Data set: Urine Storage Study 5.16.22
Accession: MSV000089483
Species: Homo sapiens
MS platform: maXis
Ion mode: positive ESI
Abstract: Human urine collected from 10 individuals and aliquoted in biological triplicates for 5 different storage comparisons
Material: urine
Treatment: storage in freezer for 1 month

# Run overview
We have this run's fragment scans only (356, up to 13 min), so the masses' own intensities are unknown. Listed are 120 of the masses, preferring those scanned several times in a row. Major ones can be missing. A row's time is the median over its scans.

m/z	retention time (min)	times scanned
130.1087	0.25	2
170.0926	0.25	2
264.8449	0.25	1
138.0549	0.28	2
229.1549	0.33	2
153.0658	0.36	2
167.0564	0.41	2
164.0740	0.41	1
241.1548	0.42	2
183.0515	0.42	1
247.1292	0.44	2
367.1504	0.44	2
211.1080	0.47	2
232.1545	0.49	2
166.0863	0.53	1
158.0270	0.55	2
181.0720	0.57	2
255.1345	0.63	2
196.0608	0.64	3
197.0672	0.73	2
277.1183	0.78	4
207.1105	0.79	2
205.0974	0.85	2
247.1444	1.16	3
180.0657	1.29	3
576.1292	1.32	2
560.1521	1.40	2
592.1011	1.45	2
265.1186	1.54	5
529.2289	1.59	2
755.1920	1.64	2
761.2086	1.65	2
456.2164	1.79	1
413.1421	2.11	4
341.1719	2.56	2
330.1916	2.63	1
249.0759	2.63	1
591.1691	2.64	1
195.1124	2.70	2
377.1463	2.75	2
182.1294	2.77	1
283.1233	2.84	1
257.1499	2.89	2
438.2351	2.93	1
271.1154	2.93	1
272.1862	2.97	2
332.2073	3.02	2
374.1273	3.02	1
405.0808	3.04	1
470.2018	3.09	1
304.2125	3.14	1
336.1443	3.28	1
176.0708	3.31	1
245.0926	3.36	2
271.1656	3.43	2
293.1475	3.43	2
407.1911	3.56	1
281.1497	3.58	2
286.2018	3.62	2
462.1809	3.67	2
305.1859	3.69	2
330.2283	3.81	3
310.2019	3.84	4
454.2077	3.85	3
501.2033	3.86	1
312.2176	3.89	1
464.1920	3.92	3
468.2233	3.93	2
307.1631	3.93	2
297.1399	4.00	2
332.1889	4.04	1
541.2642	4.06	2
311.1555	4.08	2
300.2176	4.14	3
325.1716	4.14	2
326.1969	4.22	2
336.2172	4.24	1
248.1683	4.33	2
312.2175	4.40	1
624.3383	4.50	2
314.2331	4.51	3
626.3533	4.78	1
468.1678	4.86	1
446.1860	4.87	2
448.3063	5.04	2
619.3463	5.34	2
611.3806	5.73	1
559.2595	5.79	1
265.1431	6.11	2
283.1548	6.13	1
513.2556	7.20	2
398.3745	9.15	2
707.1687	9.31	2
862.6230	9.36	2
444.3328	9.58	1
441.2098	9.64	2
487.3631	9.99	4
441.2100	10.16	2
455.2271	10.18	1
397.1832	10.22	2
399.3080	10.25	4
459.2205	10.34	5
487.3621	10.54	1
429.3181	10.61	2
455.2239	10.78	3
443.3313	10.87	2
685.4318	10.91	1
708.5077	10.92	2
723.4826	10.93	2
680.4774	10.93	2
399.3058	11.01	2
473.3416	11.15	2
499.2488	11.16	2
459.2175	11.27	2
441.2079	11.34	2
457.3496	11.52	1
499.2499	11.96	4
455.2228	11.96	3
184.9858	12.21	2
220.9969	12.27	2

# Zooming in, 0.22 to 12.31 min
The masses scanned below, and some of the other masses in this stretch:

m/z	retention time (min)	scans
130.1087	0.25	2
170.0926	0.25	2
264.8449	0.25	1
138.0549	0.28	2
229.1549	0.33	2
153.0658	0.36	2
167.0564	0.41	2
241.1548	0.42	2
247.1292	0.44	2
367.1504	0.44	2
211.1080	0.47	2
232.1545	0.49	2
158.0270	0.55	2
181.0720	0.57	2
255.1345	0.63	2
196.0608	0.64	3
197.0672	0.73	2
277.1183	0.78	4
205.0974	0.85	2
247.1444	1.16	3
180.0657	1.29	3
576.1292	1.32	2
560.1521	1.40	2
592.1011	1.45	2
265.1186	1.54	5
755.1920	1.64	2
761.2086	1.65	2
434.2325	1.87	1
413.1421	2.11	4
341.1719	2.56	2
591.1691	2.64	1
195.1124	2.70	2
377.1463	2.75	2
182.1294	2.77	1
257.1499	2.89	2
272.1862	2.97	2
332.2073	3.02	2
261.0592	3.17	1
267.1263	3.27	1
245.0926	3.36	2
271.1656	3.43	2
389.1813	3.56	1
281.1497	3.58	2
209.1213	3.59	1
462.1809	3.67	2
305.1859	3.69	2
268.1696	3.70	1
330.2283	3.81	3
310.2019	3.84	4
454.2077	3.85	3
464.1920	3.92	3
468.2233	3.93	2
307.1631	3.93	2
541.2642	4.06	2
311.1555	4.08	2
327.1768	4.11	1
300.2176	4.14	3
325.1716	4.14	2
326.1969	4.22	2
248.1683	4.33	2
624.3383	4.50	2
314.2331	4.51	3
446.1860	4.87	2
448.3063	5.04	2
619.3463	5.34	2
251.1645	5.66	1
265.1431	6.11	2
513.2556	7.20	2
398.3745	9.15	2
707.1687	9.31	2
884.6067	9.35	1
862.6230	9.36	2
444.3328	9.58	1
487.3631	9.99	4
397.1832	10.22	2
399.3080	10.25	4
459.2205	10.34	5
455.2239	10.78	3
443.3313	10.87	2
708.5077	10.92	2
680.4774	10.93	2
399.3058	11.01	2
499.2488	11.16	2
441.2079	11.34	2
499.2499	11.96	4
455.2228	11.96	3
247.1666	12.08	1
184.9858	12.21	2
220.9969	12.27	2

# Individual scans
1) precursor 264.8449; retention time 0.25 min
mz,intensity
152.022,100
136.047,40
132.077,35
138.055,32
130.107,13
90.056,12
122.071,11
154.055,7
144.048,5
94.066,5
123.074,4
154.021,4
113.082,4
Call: No confident formula. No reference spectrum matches.

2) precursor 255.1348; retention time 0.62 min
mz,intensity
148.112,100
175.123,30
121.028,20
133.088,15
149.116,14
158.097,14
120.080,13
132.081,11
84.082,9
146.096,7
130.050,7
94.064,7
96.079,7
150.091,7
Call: Likely formula C12H18N2O4 ([M+H]+, ion C12H19N2O4+). Confidence 0.88.
Fragment ions: m/z 84.082 C5H10N+; m/z 94.064 C6H8N+; m/z 120.080 C8H10N+; m/z 121.028 C7H5O2+; m/z 130.050 C5H8NO3+; m/z 132.081 C9H10N+; m/z 133.088 C9H11N+•; m/z 146.096 C10H12N+; m/z 148.112 C10H14N+; m/z 150.091 C9H12NO+; m/z 158.097 C11H12N+; m/z 175.123 C11H15N2+ (loss of CH4O4)

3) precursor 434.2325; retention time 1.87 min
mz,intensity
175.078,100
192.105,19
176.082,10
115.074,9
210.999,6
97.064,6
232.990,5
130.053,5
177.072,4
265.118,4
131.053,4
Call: Ranked ion formulas (unconfirmed): C19H36N3O6S+ 0.43. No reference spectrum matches.

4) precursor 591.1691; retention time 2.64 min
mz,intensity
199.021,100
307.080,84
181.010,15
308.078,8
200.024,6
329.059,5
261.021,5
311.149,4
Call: Tentative composition C26H32NaO14+. Confidence 0.90. Class: Organooxygen compounds.
Fragment ions: m/z 181.010 C6H6NaO5+; m/z 199.021 C6H8NaO6+; m/z 261.021 C7H10NaO9+; m/z 307.080 C13H16NaO7+; m/z 311.149 C16H23O6+

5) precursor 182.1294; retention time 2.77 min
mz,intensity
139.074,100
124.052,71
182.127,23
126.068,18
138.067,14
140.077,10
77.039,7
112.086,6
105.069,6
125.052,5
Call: Mass differences fit C4H8 to 126.068. Low-mass fragments fit 138.067 C6H8N3O+, 105.069 C8H9+, 77.039 C6H5+. No confident formula. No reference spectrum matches.

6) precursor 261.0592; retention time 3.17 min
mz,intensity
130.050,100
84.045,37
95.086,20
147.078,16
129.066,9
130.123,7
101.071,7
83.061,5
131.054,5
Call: Low-mass fragments fit 130.050 C5H8NO3+, 129.066 C5H9N2O2+, 84.045 C4H6NO+, 83.061 C4H7N2+. No confident formula. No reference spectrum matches.

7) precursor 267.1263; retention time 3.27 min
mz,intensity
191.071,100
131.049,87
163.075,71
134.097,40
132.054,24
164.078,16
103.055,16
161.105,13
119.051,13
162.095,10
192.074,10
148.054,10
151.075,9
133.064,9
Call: Low-mass fragments fit 133.064 C9H9O+. No confident formula. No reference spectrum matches.

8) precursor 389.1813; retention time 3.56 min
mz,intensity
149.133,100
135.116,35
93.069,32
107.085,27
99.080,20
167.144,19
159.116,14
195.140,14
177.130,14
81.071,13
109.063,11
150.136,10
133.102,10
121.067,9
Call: Likely formula C18H28O9 ([M+H]+, ion C18H29O9+). A better scan would help confirm this. Confidence 0.89.
Fragment ions: m/z 99.080 C6H11O+; m/z 107.085 C8H11+; m/z 133.102 C10H13+; m/z 135.116 C10H15+; m/z 149.133 C11H17+; m/z 159.116 C12H15+

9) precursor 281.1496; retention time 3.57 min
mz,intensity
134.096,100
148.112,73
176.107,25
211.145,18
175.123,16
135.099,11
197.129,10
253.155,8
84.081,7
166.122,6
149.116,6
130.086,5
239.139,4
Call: Likely formula C14H20N2O4 ([M+H]+, ion C14H21N2O4+). Confidence 0.83.
Fragment ions: m/z 84.081 C5H10N+; m/z 130.086 C6H12NO2+; m/z 134.096 C9H12N+; m/z 148.112 C10H14N+; m/z 166.122 C10H16NO+; m/z 175.123 C11H15N2+; m/z 176.107 C11H14NO+; m/z 197.129 C10H17N2O2+ (loss of C4H4O2); m/z 211.145 C11H19N2O2+ (loss of C3H2O2); m/z 239.139 C12H19N2O3+ (loss of C2H2O); m/z 253.155 C13H21N2O3+ (loss of CO)
Chance of each structure for C14H20N2O4 [M+H]+: CC(=O)NC(CCCCn1c(C)ccc1C=O)C(=O)O (in silico) 0.17; something else 0.83

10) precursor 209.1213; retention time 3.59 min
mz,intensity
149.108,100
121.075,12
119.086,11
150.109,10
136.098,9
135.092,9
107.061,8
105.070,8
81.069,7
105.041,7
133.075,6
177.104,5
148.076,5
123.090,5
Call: No confident formula. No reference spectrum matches.

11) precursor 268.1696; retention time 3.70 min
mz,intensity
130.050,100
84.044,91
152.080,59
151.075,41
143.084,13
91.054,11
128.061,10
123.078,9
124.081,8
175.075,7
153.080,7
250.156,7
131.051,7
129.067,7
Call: Low-mass fragments fit 91.054 C7H7+, 84.044 C4H6NO+. No confident formula. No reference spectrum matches.

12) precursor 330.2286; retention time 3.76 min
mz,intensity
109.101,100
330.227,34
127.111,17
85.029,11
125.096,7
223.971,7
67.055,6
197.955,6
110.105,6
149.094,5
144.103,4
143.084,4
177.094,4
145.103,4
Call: The ion is C17H32NO5+. A better scan would help confirm this. Confidence 0.92.
Fragment ions: m/z 67.055 C5H7+; m/z 85.029 C4H5O2+; m/z 109.101 C8H13+; m/z 125.096 C8H13O+; m/z 127.111 C8H15O+; m/z 144.103 C7H14NO2+; m/z 330.227 C17H32NO5+ precursor

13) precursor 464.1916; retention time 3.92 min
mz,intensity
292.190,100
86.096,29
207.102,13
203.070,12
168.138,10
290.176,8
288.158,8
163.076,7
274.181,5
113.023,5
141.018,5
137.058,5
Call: Likely formula C23H29NO9 ([M+H]+, ion C23H30NO9+). Confidence 0.90. Class: Organooxygen compounds. A better scan would help confirm this.
Fragment ions: m/z 86.096 C5H12N+; m/z 113.023 C5H5O3+; m/z 141.018 C6H5O4+; m/z 163.076 C10H11O2+; m/z 168.138 C10H18NO+; m/z 203.070 C12H11O3+; m/z 207.102 C12H15O3+; m/z 290.176 C17H24NO3+; m/z 292.190 C17H26NO3+
Chance of each structure for C23H29NO9 [M+H]+: COc1cc(C=CC=CC(=O)N2CCCCC2)ccc1OC1OC(C(=O)O)C(O)C(O)C1O (in silico) 0.19; COc1ccc(C=CC=CC(=O)N2CCCCC2)cc1OC1OC(C(=O)O)C(O)C(O)C1O (in silico) 0.03; something else 0.78

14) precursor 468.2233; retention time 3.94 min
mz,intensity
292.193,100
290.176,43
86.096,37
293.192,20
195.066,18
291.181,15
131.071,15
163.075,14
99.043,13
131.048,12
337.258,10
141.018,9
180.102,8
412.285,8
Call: Tentative composition C23H34NO9+.

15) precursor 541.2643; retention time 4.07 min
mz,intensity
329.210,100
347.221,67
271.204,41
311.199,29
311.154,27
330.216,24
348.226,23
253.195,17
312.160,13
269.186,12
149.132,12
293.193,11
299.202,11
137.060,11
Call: Likely formula C27H40O11 ([M+H]+, ion C27H41O11+). Confidence 0.91. Class: Steroids and steroid derivatives. A better scan would help confirm this.
Fragment ions: m/z 137.060 C8H9O2+; m/z 149.132 C11H17+; m/z 253.195 C19H25+; m/z 329.210 C21H29O3+; m/z 347.221 C21H31O4+
Chance of each structure for C27H40O11 [M+H]+: CC12CCC(OC3OC(C(=O)O)C(O)C(O)C3O)CC1CCC1C2C(=O)CC2(C)C1CCC2(O)C(=O)CO 0.12; CC12CCC(O)CC1CCC1C2C(=O)CC2(C)C1CCC2(O)C(=O)COC1OC(C(=O)O)C(O)C(O)C1O 0.09; Tetrahydroaldosterone-3-glucuronide, CC12CCC(OC3OC(C(=O)O)C(O)C(O)C3O)CC1CCC1C2C2CC3(C(O)O2)C(C(=O)CO)CCC13 0.07; something else 0.72

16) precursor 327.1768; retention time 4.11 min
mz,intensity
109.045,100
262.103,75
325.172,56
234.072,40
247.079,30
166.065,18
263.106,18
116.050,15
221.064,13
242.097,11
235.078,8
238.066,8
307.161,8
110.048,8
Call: Low-mass fragments fit 116.050 C8H6N+. No confident formula. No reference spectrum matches.

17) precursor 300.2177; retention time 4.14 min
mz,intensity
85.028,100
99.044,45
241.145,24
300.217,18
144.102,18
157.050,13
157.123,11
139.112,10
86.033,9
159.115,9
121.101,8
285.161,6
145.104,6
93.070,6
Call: A weak lead: CAR 9:1, C16H29NO4, [M+H]+. Confidence 0.74.
Fragment ions: m/z 85.028 C4H5O2+; m/z 93.070 C7H9+; m/z 99.044 C5H7O2+; m/z 121.101 C9H13+; m/z 139.112 C9H15O+; m/z 144.102 C7H14NO2+; m/z 157.050 C7H9O4+; m/z 157.123 C9H17O2+; m/z 300.217 C16H30NO4+ precursor

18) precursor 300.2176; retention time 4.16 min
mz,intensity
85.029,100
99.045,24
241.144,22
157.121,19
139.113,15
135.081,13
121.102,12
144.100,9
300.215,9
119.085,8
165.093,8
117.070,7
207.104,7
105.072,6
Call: The ion is C16H30NO4+. Confidence 0.98. Class: Fatty Acyls. A better scan would help confirm this.
Fragment ions: m/z 85.029 C4H5O2+; m/z 117.070 C9H9+; m/z 119.085 C9H11+; m/z 121.102 C9H13+; m/z 135.081 C9H11O+; m/z 139.113 C9H15O+; m/z 241.144 C13H21O4+ (loss of C3H9N); m/z 300.215 C16H30NO4+ precursor

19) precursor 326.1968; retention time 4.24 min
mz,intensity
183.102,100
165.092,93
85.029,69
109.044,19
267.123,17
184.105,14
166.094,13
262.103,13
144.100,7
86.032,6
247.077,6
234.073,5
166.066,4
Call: Tentative composition C17H28NO5+. The call may need more than this one scan. Confidence 0.68.
Fragment ions: m/z 85.029 C4H5O2+; m/z 165.092 C10H13O2+; m/z 166.066 C12H8N+; m/z 183.102 C10H15O3+; m/z 267.123 C14H19O5+ (loss of C3H9N)

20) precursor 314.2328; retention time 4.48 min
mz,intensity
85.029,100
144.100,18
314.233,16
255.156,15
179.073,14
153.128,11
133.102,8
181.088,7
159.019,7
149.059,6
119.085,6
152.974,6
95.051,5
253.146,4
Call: The ion is C17H32NO4+. Confidence 0.98. Class: Fatty Acyls. A better scan would help confirm this.
Fragment ions: m/z 85.029 C4H5O2+; m/z 119.085 C9H11+; m/z 149.059 C9H9O2+; m/z 314.233 C17H32NO4+ precursor

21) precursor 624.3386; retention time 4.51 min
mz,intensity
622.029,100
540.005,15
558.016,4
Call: Tentative composition C32H50NO11+. A better scan would help confirm this. Some main peaks are unassigned, so the spectrum may be mixed.

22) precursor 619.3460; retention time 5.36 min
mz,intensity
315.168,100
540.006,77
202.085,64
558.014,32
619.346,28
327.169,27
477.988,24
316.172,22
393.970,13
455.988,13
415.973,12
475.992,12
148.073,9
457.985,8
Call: Tentative composition C33H48N4NaO6+. This ion alone may not settle the call.

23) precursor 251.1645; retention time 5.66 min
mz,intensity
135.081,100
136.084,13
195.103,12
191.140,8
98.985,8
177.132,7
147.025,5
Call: Mass differences fit C4H8 to 195.103. Low-mass fragments fit 135.081 C9H11O+. Ranked ion formulas (unconfirmed): C15H23O3+ 0.35. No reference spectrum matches.

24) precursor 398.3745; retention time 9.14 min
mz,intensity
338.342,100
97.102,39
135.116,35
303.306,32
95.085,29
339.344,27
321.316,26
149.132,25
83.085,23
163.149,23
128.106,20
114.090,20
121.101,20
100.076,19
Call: Low-mass fragments fit 149.132 C11H17+, 100.076 C5H10NO+, 97.102 C7H13+, 95.085 C7H11+, 83.085 C6H11+. No confident formula. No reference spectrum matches.

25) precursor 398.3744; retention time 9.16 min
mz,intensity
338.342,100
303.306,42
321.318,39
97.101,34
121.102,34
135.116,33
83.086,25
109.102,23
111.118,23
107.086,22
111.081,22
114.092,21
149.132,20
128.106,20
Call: Low-mass fragments fit 114.092 C6H12NO+, 111.081 C7H11O+, 109.102 C8H13+, 107.086 C8H11+, 97.101 C7H13+. No confident formula. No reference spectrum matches.

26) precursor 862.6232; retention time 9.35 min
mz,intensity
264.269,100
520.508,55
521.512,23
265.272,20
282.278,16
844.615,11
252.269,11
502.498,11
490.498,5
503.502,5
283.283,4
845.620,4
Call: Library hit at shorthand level: Hex2Cer 18:1;O2/16:0 | C46H87NO13 | [M+H]+. Class: dihexosylceramide.
Fragment ions: m/z 252.269 C17H34N+; m/z 264.269 C18H34N+; m/z 490.498 C33H64NO+; m/z 502.498 C34H64NO+; m/z 520.508 C34H66NO2+; m/z 844.615 C46H86NO12+ (loss of H2O)

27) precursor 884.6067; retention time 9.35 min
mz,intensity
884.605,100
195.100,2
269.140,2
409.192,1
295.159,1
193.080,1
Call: Appears at about the same time as scan 26, and the two masses fit one molecule, C46H87NO13, as [M+H]+ there and [M+Na]+ here. So this ion is probably C46H87NNaO13+.

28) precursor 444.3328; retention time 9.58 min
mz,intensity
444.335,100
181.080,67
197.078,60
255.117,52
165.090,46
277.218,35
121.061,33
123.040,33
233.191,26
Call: Tentative composition C24H46NO6+. A better scan would help confirm this.

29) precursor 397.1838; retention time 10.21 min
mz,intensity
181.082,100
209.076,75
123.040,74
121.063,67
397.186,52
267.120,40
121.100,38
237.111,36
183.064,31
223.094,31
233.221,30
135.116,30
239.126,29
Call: Tentative composition C18H30NaO8+. The call may need more than this one scan. Confidence 0.63.
Fragment ions: m/z 121.063 C6H10NaO+; m/z 121.100 C9H13+; m/z 135.116 C10H15+; m/z 183.064 C7H12NaO4+; m/z 223.094 C10H16NaO4+; m/z 237.111 C11H18NaO4+; m/z 239.126 C11H20NaO4+; m/z 267.120 C12H20NaO5+; m/z 397.186 C18H30NaO8+ precursor

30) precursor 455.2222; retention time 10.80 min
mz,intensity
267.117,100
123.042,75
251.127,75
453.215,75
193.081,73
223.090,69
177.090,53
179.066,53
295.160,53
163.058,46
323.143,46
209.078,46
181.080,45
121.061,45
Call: Tentative composition C23H31N6O2S+. A better scan would help confirm this. Confidence 0.63.
Fragment ions: m/z 163.058 C10H11S+; m/z 181.080 C9H13N2S+; m/z 209.078 C7H9N6O2+; m/z 223.090 C11H15N2OS+; m/z 295.160 C16H25NO2S+•

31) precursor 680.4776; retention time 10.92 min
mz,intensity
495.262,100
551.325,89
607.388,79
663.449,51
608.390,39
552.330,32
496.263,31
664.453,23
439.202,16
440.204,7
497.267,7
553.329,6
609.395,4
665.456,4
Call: Mass differences fit NH3 to 663.449. Ranked ion formulas (unconfirmed): C35H72NO7P2+ 0.31. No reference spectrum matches.

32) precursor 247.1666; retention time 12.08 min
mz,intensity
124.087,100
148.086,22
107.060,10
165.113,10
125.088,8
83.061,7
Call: Tentative composition C12H19N6+. Confidence 0.74.
Fragment ions: m/z 83.061 C4H7N2+; m/z 107.060 C6H7N2+; m/z 124.087 C6H10N3+; m/z 148.086 C8H10N3+ (loss of C4H9N3); m/z 165.113 C8H13N4+ (loss of C4H6N2)

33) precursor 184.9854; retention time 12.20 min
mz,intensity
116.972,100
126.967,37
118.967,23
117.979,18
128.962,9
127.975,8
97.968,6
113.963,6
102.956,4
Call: Reads as inorganic or metal-containing ion. Confidence 0.80.

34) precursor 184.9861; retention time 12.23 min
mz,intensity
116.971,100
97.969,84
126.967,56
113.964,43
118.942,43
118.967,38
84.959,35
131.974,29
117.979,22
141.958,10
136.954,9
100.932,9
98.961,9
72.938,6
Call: Reads as inorganic or metal-containing ion. Confidence 0.80.

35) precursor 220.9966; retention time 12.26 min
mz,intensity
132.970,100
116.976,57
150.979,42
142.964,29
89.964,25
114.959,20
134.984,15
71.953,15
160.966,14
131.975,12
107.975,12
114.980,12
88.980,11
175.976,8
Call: Reads as inorganic or metal-containing ion. Confidence 0.80.

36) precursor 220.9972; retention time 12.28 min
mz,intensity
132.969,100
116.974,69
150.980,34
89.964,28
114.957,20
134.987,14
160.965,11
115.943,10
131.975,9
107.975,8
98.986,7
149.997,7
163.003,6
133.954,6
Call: Reads as inorganic or metal-containing ion. Confidence 0.80.

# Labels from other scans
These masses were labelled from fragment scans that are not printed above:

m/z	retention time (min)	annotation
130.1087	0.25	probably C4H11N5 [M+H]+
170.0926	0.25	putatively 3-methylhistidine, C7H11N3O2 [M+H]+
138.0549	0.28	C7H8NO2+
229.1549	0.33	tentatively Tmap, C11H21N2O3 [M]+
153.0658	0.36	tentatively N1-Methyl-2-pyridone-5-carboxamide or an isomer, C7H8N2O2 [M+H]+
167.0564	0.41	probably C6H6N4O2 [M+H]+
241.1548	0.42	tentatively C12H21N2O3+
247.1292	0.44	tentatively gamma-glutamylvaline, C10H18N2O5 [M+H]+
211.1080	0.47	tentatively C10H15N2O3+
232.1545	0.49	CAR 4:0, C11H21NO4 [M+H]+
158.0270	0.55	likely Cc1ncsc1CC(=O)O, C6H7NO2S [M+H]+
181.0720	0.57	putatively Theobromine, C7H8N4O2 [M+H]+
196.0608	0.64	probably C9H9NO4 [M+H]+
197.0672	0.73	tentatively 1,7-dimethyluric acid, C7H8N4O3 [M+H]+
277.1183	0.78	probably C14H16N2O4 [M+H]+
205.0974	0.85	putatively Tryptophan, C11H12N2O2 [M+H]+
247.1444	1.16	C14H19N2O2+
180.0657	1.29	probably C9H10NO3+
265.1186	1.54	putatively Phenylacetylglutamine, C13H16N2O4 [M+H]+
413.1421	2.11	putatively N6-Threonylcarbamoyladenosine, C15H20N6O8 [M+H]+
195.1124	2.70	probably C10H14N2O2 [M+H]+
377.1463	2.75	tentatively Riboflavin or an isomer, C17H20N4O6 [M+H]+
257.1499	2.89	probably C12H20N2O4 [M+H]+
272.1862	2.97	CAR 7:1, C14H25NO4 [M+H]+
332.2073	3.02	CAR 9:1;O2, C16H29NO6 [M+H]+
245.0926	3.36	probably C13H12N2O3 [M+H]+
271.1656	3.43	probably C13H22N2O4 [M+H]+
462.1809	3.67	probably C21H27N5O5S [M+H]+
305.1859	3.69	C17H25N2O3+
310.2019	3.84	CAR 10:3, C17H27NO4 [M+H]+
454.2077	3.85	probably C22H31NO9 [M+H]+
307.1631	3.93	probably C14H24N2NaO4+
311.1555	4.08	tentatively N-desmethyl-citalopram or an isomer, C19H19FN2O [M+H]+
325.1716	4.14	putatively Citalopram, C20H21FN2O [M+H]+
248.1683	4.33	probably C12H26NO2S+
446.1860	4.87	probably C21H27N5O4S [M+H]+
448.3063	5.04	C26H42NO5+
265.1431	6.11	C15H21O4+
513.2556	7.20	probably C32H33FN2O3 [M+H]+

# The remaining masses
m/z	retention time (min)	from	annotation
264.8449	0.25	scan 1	not assigned
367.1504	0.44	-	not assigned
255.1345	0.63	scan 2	probably C12H18N2O4 [M+H]+
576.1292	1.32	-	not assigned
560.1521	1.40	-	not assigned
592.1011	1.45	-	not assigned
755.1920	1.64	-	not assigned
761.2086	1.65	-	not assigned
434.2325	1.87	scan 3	not assigned
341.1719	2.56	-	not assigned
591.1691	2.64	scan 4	tentatively C26H32NaO14+
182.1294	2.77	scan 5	not assigned
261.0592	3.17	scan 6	not assigned
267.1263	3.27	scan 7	not assigned
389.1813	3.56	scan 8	probably C18H28O9 [M+H]+
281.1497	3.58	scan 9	probably C14H20N2O4 [M+H]+
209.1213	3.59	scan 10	not assigned
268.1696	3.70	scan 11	not assigned
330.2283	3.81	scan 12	probably C17H32NO5+
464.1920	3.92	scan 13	probably C23H29NO9 [M+H]+
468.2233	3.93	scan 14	tentatively C23H34NO9+
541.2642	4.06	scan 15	probably C27H40O11 [M+H]+
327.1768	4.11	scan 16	not assigned
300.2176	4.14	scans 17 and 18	tentatively CAR 9:1, C16H29NO4 [M+H]+
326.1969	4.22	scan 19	tentatively C17H28NO5+
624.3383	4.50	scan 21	tentatively C32H50NO11+ (the spectrum may be mixed)
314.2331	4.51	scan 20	probably C17H32NO4+
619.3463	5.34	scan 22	tentatively C33H48N4NaO6+
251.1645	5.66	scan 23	not assigned
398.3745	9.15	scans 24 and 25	not assigned
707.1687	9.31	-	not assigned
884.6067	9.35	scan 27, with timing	probably [M+Na]+ of the molecule that gives 862.6230 (putatively Hex2Cer 18:1;O2/16:0)
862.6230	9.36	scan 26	putatively Hex2Cer 18:1;O2/16:0, C46H87NO13 [M+H]+
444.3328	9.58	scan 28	tentatively C24H46NO6+
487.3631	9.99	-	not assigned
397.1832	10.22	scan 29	tentatively C18H30NaO8+
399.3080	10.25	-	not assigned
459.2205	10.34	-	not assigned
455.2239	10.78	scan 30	tentatively C23H31N6O2S+
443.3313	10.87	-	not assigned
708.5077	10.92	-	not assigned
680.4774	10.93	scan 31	not assigned
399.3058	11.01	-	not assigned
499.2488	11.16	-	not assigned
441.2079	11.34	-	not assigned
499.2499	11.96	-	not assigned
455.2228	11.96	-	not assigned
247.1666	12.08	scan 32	tentatively C12H19N6+
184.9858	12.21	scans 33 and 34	probably an inorganic or metal-containing ion
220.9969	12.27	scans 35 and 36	probably an inorganic or metal-containing ion

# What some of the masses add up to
- At 9.36 min, 2 masses probably come from one molecule, putatively Hex2Cer 18:1;O2/16:0 (C46H87NO13): 862.6230 [M+H]+ and 884.6067 [M+Na]+.